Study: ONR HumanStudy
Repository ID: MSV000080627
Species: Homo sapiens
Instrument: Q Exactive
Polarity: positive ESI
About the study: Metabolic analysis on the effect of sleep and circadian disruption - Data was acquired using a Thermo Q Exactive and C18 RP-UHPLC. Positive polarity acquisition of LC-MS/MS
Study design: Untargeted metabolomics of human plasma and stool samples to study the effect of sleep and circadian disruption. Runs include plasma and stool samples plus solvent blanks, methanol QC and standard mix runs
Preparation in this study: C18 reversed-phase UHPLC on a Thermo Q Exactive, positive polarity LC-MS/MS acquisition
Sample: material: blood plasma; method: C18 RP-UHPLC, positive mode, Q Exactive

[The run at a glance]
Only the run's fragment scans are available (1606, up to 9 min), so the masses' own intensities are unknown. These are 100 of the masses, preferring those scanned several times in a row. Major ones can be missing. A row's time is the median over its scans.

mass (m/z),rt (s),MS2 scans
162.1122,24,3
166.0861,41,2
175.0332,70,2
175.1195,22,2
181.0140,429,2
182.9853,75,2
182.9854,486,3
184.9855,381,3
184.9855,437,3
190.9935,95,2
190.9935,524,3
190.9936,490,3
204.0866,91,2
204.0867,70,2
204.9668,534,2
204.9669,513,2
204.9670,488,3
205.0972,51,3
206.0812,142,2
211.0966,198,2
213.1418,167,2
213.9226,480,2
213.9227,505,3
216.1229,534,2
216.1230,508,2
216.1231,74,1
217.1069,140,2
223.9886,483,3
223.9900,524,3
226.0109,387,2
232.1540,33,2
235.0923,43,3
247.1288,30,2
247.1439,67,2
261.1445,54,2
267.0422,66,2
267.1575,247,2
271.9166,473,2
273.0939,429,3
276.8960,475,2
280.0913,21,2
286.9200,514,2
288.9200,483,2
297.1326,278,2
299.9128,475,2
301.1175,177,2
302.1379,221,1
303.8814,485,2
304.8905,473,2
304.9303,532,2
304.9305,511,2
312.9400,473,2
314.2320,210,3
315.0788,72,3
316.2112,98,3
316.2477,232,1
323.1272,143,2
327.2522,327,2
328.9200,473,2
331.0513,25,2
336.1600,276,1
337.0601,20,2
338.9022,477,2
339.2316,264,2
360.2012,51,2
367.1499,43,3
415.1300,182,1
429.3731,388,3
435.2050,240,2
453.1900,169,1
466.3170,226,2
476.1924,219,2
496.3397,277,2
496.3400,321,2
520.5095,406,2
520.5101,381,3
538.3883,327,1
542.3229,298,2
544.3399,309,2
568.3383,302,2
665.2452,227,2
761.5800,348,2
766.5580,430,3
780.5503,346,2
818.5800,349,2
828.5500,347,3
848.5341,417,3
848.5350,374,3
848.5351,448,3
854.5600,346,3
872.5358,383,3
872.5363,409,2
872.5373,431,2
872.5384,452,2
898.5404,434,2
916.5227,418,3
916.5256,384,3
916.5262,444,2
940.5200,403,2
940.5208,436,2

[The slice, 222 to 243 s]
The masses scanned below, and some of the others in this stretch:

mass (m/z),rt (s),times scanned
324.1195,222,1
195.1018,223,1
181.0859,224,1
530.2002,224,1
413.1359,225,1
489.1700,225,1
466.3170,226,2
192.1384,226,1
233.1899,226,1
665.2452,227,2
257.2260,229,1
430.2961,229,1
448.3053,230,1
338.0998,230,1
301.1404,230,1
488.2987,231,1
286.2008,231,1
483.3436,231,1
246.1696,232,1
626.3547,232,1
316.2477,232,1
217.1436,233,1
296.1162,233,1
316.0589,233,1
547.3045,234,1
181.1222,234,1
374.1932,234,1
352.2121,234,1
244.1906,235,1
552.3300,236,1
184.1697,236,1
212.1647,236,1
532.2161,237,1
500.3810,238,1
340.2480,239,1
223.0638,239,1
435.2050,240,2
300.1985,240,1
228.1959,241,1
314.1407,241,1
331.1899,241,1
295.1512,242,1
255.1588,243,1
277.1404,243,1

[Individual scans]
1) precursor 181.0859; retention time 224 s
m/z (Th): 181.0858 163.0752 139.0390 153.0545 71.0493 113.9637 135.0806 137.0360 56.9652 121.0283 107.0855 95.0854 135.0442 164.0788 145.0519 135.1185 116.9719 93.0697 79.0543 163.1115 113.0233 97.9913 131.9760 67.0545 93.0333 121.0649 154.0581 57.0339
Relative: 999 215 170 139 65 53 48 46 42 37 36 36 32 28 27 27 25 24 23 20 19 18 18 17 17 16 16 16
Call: The ion is C10H13O3+. Confidence 1.00.
Peaks:
- 57.0339: C3H5O+
- 67.0545: C5H7+
- 71.0493: C4H7O+
- 79.0543: C6H7+
- 93.0333: C6H5O+ (loss of C4H8O2)
- 93.0697: C7H9+ (loss of C3H4O3)
- 95.0854: C7H11+ (loss of C3H2O3)
- 107.0855: C8H11+ (loss of C2H2O3)
- 113.0233: C5H5O3+ (loss of C5H8)
- 121.0283: C7H5O2+ (loss of C3H8O)
- 121.0649: C8H9O+ (loss of C2H4O2)
- 135.0442: C8H7O2+ (loss of C2H6O)
- 135.0806: C9H11O+ (loss of CH2O2)
- 139.0390: C7H7O3+ (loss of C3H6)
- 153.0545: C8H9O3+ (loss of C2H4)
- 163.0752: C10H11O2+ (loss of H2O)
- 181.0858: precursor

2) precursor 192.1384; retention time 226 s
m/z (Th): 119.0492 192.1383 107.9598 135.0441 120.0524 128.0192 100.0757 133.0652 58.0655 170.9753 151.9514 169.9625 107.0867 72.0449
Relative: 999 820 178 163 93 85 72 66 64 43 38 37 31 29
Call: The ion is C12H18NO+. Confidence 1.00.
Peaks:
- 58.0655: C3H8N+
- 100.0757: C5H10NO+ (loss of C7H8)
- 119.0492: C8H7O+ (loss of C4H11N)
- 133.0652: C9H9O+ (loss of C3H9N)
- 192.1383: precursor

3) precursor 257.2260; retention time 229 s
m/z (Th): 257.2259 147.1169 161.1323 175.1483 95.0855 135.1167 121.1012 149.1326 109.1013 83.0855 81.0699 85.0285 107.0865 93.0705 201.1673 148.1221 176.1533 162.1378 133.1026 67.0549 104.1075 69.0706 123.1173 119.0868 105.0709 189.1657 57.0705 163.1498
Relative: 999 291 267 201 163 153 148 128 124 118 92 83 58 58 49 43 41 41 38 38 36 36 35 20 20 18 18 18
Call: The ion is C19H29+. Confidence 1.00.
Peaks:
- 57.0705: C4H9+
- 67.0549: C5H7+
- 69.0706: C5H9+
- 81.0699: C6H9+
- 83.0855: C6H11+
- 93.0705: C7H9+
- 95.0855: C7H11+
- 105.0709: C8H9+
- 107.0865: C8H11+
- 109.1013: C8H13+
- 121.1012: C9H13+
- 123.1173: C9H15+
- 135.1167: C10H15+
- 147.1169: C11H15+
- 149.1326: C11H17+
- 161.1323: C12H17+ (loss of C7H12)
- 175.1483: C13H19+ (loss of C6H10)
- 257.2259: precursor
Candidates, with the chance of each:
- Androstane-3,17-diol, CC12CCC3C(CCC4CC(O)CCC43C)C1CCC2O as [M+H-2H2O]+ 15%
- CC12CCCC1C1CC=C3CC(O)CCC3(C)C1CC2 as [M+H-H2O]+ 9%
- CC12CCCC=C1CCC1C2CCC2(C)C(O)CCC12 as [M+H-H2O]+ 9%
- something else 67%

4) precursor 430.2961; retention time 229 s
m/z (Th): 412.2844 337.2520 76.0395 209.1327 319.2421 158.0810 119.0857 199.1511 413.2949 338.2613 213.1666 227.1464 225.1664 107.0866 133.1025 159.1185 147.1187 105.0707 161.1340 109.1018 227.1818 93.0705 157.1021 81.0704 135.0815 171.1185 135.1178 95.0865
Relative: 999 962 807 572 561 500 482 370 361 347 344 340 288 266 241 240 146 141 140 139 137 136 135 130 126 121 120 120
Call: The ion is C26H40NO4+. Confidence 1.00.
Peaks:
- 76.0395: C2H6NO2+
- 81.0704: C6H9+
- 93.0705: C7H9+
- 95.0865: C7H11+
- 105.0707: C8H9+
- 107.0866: C8H11+
- 109.1018: C8H13+
- 119.0857: C9H11+
- 135.0815: C9H11O+
- 135.1178: C10H15+
- 157.1021: C12H13+
- 158.0810: C7H12NO3+
- 209.1327: C16H17+
- 319.2421: C24H31+
- 337.2520: C24H33O+ (loss of C2H7NO3)
- 338.2613: C24H34O+•
- 412.2844: C26H38NO3+ (loss of H2O)
- 413.2949: C26H39NO3+•

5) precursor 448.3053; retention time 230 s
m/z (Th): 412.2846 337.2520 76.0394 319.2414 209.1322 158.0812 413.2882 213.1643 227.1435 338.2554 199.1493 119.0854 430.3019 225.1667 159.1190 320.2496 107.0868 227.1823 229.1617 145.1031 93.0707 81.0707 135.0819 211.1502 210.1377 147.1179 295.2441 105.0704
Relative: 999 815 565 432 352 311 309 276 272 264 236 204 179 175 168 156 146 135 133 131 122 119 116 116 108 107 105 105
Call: [M+H-H2O]+ of glycocholic acid (C26H43NO6); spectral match. CC(CCC(=O)NCC(=O)O)C1CCC2C3C(O)CC4CC(O)CCC4(C)C3CC(O)C12C.
Peaks:
- 76.0394: C2H6NO2+
- 81.0707: C6H9+
- 93.0707: C7H9+
- 105.0704: C8H9+
- 119.0854: C9H11+
- 147.1179: C11H15+
- 158.0812: C7H12NO3+
- 199.1493: C15H19+
- 209.1322: C16H17+
- 213.1643: C16H21+
- 227.1435: C16H19O+
- 295.2441: C22H31+
- 319.2414: C24H31+
- 337.2520: C24H33O+
- 412.2846: C26H38NO3+ (loss of 2 H2O)

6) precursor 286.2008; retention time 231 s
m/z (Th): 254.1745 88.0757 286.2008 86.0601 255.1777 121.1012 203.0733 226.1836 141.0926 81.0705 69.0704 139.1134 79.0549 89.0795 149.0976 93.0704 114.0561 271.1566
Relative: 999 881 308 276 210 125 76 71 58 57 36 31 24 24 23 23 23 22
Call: The ion is C15H28NO4+. Confidence 0.92.
Peaks:
- 81.0705: C6H9+
- 86.0601: C4H8NO+
- 88.0757: C4H10NO+
- 121.1012: C9H13+
- 254.1745: C14H24NO3+ (loss of CH4O)
- 286.2008: precursor

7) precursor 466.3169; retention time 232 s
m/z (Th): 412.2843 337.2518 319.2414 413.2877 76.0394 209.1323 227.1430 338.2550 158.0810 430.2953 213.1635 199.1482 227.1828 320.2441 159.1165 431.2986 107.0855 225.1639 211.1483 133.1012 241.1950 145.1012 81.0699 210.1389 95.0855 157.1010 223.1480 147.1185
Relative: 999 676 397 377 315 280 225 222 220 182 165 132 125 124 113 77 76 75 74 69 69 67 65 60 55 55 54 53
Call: Elutes with scan 5, and the two masses fit one molecule, C26H43NO6, as [M+H-H2O]+ there and [M+H]+ here. [M+H]+ of glycocholic acid (C26H43NO6); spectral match. CC(CCC(=O)NCC(=O)O)C1CCC2C3C(O)CC4CC(O)CCC4(C)C3CC(O)C12C.
Peaks:
- 76.0394: C2H6NO2+
- 81.0699: C6H9+
- 95.0855: C7H11+
- 107.0855: C8H11+
- 133.1012: C10H13+
- 145.1012: C11H13+
- 157.1010: C12H13+
- 158.0810: C7H12NO3+
- 159.1165: C12H15+
- 199.1482: C15H19+
- 209.1323: C16H17+
- 211.1483: C16H19+
- 213.1635: C16H21+
- 223.1480: C17H19+
- 225.1639: C17H21+
- 227.1430: C16H19O+
- 241.1950: C18H25+
- 319.2414: C24H31+
- 337.2518: C24H33O+
- 412.2843: C26H38NO3+ (loss of 3 H2O)
- 430.2953: C26H40NO4+ (loss of 2 H2O)

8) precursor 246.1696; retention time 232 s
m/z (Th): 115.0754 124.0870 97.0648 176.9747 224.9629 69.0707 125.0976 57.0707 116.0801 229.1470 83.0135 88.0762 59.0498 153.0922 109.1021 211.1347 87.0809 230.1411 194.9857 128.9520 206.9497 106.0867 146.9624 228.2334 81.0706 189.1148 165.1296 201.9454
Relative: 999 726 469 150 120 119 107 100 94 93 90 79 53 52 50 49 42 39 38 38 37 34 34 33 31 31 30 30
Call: The ion is C12H24NO4+. Confidence 0.99.
Peaks:
- 57.0707: C4H9+
- 59.0498: C3H7O+
- 69.0707: C5H9+
- 83.0135: C4H3O2+
- 87.0809: C5H11O+
- 97.0648: C6H9O+
- 109.1021: C8H13+
- 115.0754: C6H11O2+

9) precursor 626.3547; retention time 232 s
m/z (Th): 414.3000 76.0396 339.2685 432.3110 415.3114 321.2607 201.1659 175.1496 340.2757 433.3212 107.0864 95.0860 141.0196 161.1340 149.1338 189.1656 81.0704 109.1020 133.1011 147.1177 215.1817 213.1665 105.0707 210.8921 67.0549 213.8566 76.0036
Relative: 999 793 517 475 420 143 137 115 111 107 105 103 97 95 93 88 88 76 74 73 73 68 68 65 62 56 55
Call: C32H52NO11+; most likely C32H51NO11 as [M+H]+. No structure assigned. Confidence 0.94.
Peaks:
- 67.0549: C5H7+
- 76.0036: CH2NO3+
- 76.0396: C2H6NO2+
- 81.0704: C6H9+
- 95.0860: C7H11+
- 105.0707: C8H9+
- 107.0864: C8H11+
- 109.1020: C8H13+
- 133.1011: C10H13+
- 147.1177: C11H15+
- 339.2685: C24H35O+
- 340.2757: C24H36O+•
- 414.3000: C26H40NO3+
- 432.3110: C26H42NO4+
- 433.3212: C26H43NO4+•
Candidates for C32H51NO11 [M+H]+, with the chance of each:
- Glycochenodeoxycholic acid 3-glucuronide, CC(CCC(=O)NCC(=O)O)C1CCC2C3C(O)CC4CC(OC5OC(C(=O)O)C(O)C(O)C5O)CCC4(C)C3CCC12C 17%
- CC(CCC(=O)NCC(=O)O)C1CCC2C3CCC4CC(OC5OC(C(=O)O)C(O)C(O)C5O)CCC4(C)C3CC(O)C12C (in silico) 12%
- something else 71%

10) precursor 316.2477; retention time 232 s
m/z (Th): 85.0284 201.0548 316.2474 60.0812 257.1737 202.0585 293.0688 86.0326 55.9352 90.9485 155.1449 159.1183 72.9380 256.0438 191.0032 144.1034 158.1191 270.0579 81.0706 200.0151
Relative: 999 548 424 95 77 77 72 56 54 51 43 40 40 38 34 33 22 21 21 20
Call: Fragments are those of a acylcarnitine. Mass fits CAR 10:0, C17H33NO4, as [M+H]+.
Peaks:
- 60.0812: C3H10N+
- 85.0284: C4H5O2+
- 257.1737: C14H25O4+ (loss of C3H9N)
- 316.2474: precursor

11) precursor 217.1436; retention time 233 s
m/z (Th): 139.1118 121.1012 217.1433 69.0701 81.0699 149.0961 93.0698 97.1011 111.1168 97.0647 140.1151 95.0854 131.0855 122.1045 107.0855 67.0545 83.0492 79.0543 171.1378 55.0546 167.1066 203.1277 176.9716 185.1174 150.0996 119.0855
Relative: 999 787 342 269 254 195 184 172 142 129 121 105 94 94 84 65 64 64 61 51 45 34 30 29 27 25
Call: 10-Methoxy-10-oxodecanoic acid, C11H20O4, [M+H]+, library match (level 2). SMILES COC(=O)CCCCCCCCC(=O)O.
Peaks:
- 55.0546: C4H7+
- 67.0545: C5H7+
- 69.0701: C5H9+
- 79.0543: C6H7+
- 81.0699: C6H9+
- 83.0492: C5H7O+
- 93.0698: C7H9+
- 95.0854: C7H11+
- 97.0647: C6H9O+
- 97.1011: C7H13+
- 107.0855: C8H11+
- 111.1168: C8H15+
- 119.0855: C9H11+
- 121.1012: C9H13+
- 131.0855: C10H11+
- 139.1118: C9H15O+ (loss of C2H6O3)
- 149.0961: C10H13O+
- 167.1066: C10H15O2+
- 171.1378: C10H19O2+ (loss of CH2O2)
- 185.1174: C10H17O3+ (loss of CH4O)
- 203.1277: C10H19O4+ (loss of CH2)
- 217.1433: precursor

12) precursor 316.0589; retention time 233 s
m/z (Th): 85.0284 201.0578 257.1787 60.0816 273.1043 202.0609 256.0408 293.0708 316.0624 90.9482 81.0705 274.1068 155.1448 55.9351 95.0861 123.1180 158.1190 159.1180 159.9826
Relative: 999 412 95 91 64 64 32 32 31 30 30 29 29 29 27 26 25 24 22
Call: Fragments with one fitting formula: 85.0284 C4H5O2+, 60.0816 C3H10N+. Formula candidates: C11H14N3O6S+ 0.33.

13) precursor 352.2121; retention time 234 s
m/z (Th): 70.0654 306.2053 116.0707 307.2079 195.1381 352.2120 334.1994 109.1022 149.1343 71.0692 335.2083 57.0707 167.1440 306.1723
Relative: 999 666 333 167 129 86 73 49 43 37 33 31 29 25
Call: C19H30NO5+; most likely C19H29NO5 as [M+H]+. No structure assigned. Confidence 0.97.
Peaks:
- 70.0654: C4H8N+
- 109.1022: C8H13+
- 116.0707: C5H10NO2+
- 195.1381: C12H19O2+
- 306.2053: C18H28NO3+ (loss of CH2O2)
- 334.1994: C19H28NO4+ (loss of H2O)
- 352.2120: precursor

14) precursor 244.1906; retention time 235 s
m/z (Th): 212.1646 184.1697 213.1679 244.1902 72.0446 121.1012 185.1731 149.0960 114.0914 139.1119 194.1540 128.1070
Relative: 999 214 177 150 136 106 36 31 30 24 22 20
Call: C13H26NO3+; most likely C13H25NO3 as [M+H]+. No structure assigned. Confidence 1.00.
Peaks:
- 72.0446: C3H6NO+
- 121.1012: C9H13+
- 184.1697: C11H22NO+ (loss of C2H4O2)
- 212.1646: C12H22NO2+ (loss of CH4O)
- 244.1902: precursor
Candidates for C13H25NO3 [M+H]+, with the chance of each:
- methyl 10-(dimethylamino)-10-oxodecanoate, COC(=O)CCCCCCCCC(=O)N(C)C 24%
- CN(C)C(=O)CCCCCCCCCC(=O)O (in silico) 3%
- something else 73%

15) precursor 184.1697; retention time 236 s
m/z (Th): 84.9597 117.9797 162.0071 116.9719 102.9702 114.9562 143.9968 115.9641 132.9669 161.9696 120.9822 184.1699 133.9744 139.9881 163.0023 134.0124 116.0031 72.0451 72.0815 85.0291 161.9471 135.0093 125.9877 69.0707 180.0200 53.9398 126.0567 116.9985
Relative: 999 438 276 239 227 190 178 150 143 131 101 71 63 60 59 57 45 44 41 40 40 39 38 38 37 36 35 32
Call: Tentative composition C11H22NO+. Possibly formed in the source. Much of the strong signal is not assigned to this ion.

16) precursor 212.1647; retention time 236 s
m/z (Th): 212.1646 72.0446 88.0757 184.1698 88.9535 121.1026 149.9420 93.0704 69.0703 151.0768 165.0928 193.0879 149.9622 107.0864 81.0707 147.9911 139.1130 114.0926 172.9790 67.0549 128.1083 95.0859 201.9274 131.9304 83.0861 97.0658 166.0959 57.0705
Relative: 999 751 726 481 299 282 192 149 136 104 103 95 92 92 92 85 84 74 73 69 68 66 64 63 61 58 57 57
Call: The ion is C12H22NO2+. Confidence 0.92.
Peaks:
- 57.0705: C4H9+
- 67.0549: C5H7+
- 69.0703: C5H9+
- 72.0446: C3H6NO+
- 81.0707: C6H9+
- 83.0861: C6H11+
- 88.0757: C4H10NO+
- 93.0704: C7H9+
- 95.0859: C7H11+
- 97.0658: C6H9O+
- 107.0864: C8H11+
- 184.1698: C11H22NO+ (loss of CO)
- 212.1646: precursor

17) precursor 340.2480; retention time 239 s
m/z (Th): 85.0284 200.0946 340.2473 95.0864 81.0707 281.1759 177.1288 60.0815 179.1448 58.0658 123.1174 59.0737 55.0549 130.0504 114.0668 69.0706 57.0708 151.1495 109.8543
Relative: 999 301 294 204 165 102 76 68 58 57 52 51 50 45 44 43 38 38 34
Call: Fragments are those of a acylcarnitine. Mass fits CAR 12:2, C19H33NO4, as [M+H]+. Double-bond position and branching are not determined.
Peaks:
- 55.0549: C4H7+
- 58.0658: C3H8N+
- 60.0815: C3H10N+
- 69.0706: C5H9+
- 81.0707: C6H9+
- 85.0284: C4H5O2+
- 95.0864: C7H11+
- 123.1174: C9H15+
- 130.0504: C5H8NO3+
- 281.1759: C16H25O4+ (loss of C3H9N)
- 340.2473: precursor

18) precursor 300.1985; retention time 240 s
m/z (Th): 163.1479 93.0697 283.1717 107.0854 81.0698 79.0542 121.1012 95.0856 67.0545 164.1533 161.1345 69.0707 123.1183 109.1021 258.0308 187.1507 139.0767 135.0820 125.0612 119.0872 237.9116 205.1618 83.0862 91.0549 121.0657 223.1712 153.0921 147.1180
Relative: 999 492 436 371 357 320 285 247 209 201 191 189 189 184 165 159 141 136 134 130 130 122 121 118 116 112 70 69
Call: The ion is C16H30NO2S+. Confidence 0.93.
Peaks:
- 67.0545: C5H7+
- 69.0707: C5H9+
- 79.0542: C6H7+
- 81.0698: C6H9+
- 83.0862: C6H11+
- 91.0549: C7H7+
- 93.0697: C7H9+
- 95.0856: C7H11+
- 107.0854: C8H11+
- 109.1021: C8H13+
- 121.0657: C8H9O+
- 121.1012: C9H13+
- 147.1180: C11H15+
- 153.0921: C9H13O2+
- 163.1479: C12H19+
- 187.1507: C11H23S+
- 205.1618: C11H25OS+ (loss of C5H5NO)
- 283.1717: C16H27O2S+ (loss of NH3)

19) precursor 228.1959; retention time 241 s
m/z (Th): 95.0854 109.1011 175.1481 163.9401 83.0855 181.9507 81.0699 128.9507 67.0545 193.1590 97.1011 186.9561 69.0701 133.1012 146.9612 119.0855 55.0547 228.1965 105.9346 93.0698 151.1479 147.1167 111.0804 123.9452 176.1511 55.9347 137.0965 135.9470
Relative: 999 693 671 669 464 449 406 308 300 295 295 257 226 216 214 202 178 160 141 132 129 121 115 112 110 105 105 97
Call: The ion is C13H26NO2+. Confidence 1.00.
Peaks:
- 55.0547: C4H7+
- 67.0545: C5H7+
- 69.0701: C5H9+
- 81.0699: C6H9+
- 83.0855: C6H11+
- 93.0698: C7H9+
- 95.0854: C7H11+
- 97.1011: C7H13+
- 109.1011: C8H13+
- 111.0804: C7H11O+
- 119.0855: C9H11+
- 133.1012: C10H13+
- 147.1167: C11H15+
- 151.1479: C11H19+ (loss of C2H7NO2)
- 175.1481: C13H19+ (loss of 2 H2O + NH3)
- 193.1590: C13H21O+ (loss of H2O + NH3)
- 228.1965: precursor

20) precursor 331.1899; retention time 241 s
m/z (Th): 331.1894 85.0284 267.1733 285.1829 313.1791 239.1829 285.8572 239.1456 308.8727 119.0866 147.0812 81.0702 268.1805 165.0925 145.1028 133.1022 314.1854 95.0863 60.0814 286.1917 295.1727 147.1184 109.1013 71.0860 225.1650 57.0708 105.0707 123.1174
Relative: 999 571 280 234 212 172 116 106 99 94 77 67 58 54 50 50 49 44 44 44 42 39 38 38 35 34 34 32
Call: Tentative composition C20H27O4+. Confidence 0.69.
Peaks:
- 57.0708: C4H9+
- 71.0860: C5H11+
- 81.0702: C6H9+
- 85.0284: C4H5O2+
- 95.0863: C7H11+
- 105.0707: C8H9+
- 109.1013: C8H13+
- 119.0866: C9H11+
- 123.1174: C9H15+
- 133.1022: C10H13+
- 147.0812: C10H11O+
- 225.1650: C17H21+
- 267.1733: C19H23O+ (loss of CH2O2 + H2O)
- 268.1805: C19H24O+•
- 285.1829: C19H25O2+ (loss of CH2O2)
- 313.1791: C20H25O3+ (loss of H2O)
- 331.1894: precursor

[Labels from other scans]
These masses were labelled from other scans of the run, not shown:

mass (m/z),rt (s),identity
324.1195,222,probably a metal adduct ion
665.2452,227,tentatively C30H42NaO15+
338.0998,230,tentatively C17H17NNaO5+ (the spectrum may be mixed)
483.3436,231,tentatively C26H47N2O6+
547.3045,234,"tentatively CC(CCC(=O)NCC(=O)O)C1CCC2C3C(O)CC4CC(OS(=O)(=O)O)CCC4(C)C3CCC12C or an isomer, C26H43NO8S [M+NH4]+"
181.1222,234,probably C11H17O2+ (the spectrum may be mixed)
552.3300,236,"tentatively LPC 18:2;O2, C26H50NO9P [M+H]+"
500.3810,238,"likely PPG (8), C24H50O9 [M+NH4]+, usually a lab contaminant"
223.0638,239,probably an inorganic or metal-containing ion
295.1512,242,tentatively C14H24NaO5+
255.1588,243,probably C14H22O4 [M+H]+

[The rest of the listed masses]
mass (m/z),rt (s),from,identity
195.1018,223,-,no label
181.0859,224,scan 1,C10H13O3+
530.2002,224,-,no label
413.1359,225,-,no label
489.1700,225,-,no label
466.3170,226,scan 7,"putatively glycocholic acid, C26H43NO6 [M+H]+"
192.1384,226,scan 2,C12H18NO+
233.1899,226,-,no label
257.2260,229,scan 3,C19H29+
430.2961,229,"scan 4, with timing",probably [M+H-2H2O]+ of the molecule that gives 466.3170 (putatively glycocholic acid)
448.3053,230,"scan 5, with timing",probably [M+H-H2O]+ of the molecule that gives 466.3170 (putatively glycocholic acid)
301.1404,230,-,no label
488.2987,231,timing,probably [M+Na]+ of the molecule that gives 466.3170 (putatively glycocholic acid)
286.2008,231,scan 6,C15H28NO4+
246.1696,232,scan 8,C12H24NO4+
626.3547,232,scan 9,probably C32H51NO11 [M+H]+
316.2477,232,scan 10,"CAR 10:0, C17H33NO4 [M+H]+"
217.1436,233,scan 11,"putatively 10-Methoxy-10-oxodecanoic acid, C11H20O4 [M+H]+, usually a lab contaminant"
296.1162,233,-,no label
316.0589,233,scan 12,no label
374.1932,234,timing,probably [M+Na]+ of the molecule that gives 352.2121 (C19H29NO5)
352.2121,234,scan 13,probably C19H29NO5 [M+H]+
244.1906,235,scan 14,probably C13H25NO3 [M+H]+
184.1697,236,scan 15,tentatively C11H22NO+ (the spectrum may be mixed)
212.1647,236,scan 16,C12H22NO2+
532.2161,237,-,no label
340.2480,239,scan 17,"CAR 12:2, C19H33NO4 [M+H]+"
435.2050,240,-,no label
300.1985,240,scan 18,C16H30NO2S+
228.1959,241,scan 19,C13H26NO2+
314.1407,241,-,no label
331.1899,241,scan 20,tentatively C20H27O4+
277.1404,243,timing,probably [M+Na]+ of the molecule that gives 255.1588 (C14H22O4)

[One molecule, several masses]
- At 226 s, 4 masses probably come from one molecule, putatively glycocholic acid (C26H43NO6): 466.3170 [M+H]+, 488.2987 [M+Na]+, 448.3053 [M+H-H2O]+ and 430.2961 [M+H-2H2O]+.
- At 234 s, 2 masses probably come from one molecule, C19H29NO5: 352.2121 [M+H]+ and 374.1932 [M+Na]+.
- At 243 s, 2 masses probably come from one molecule, C14H22O4: 255.1588 [M+H]+ and 277.1404 [M+Na]+.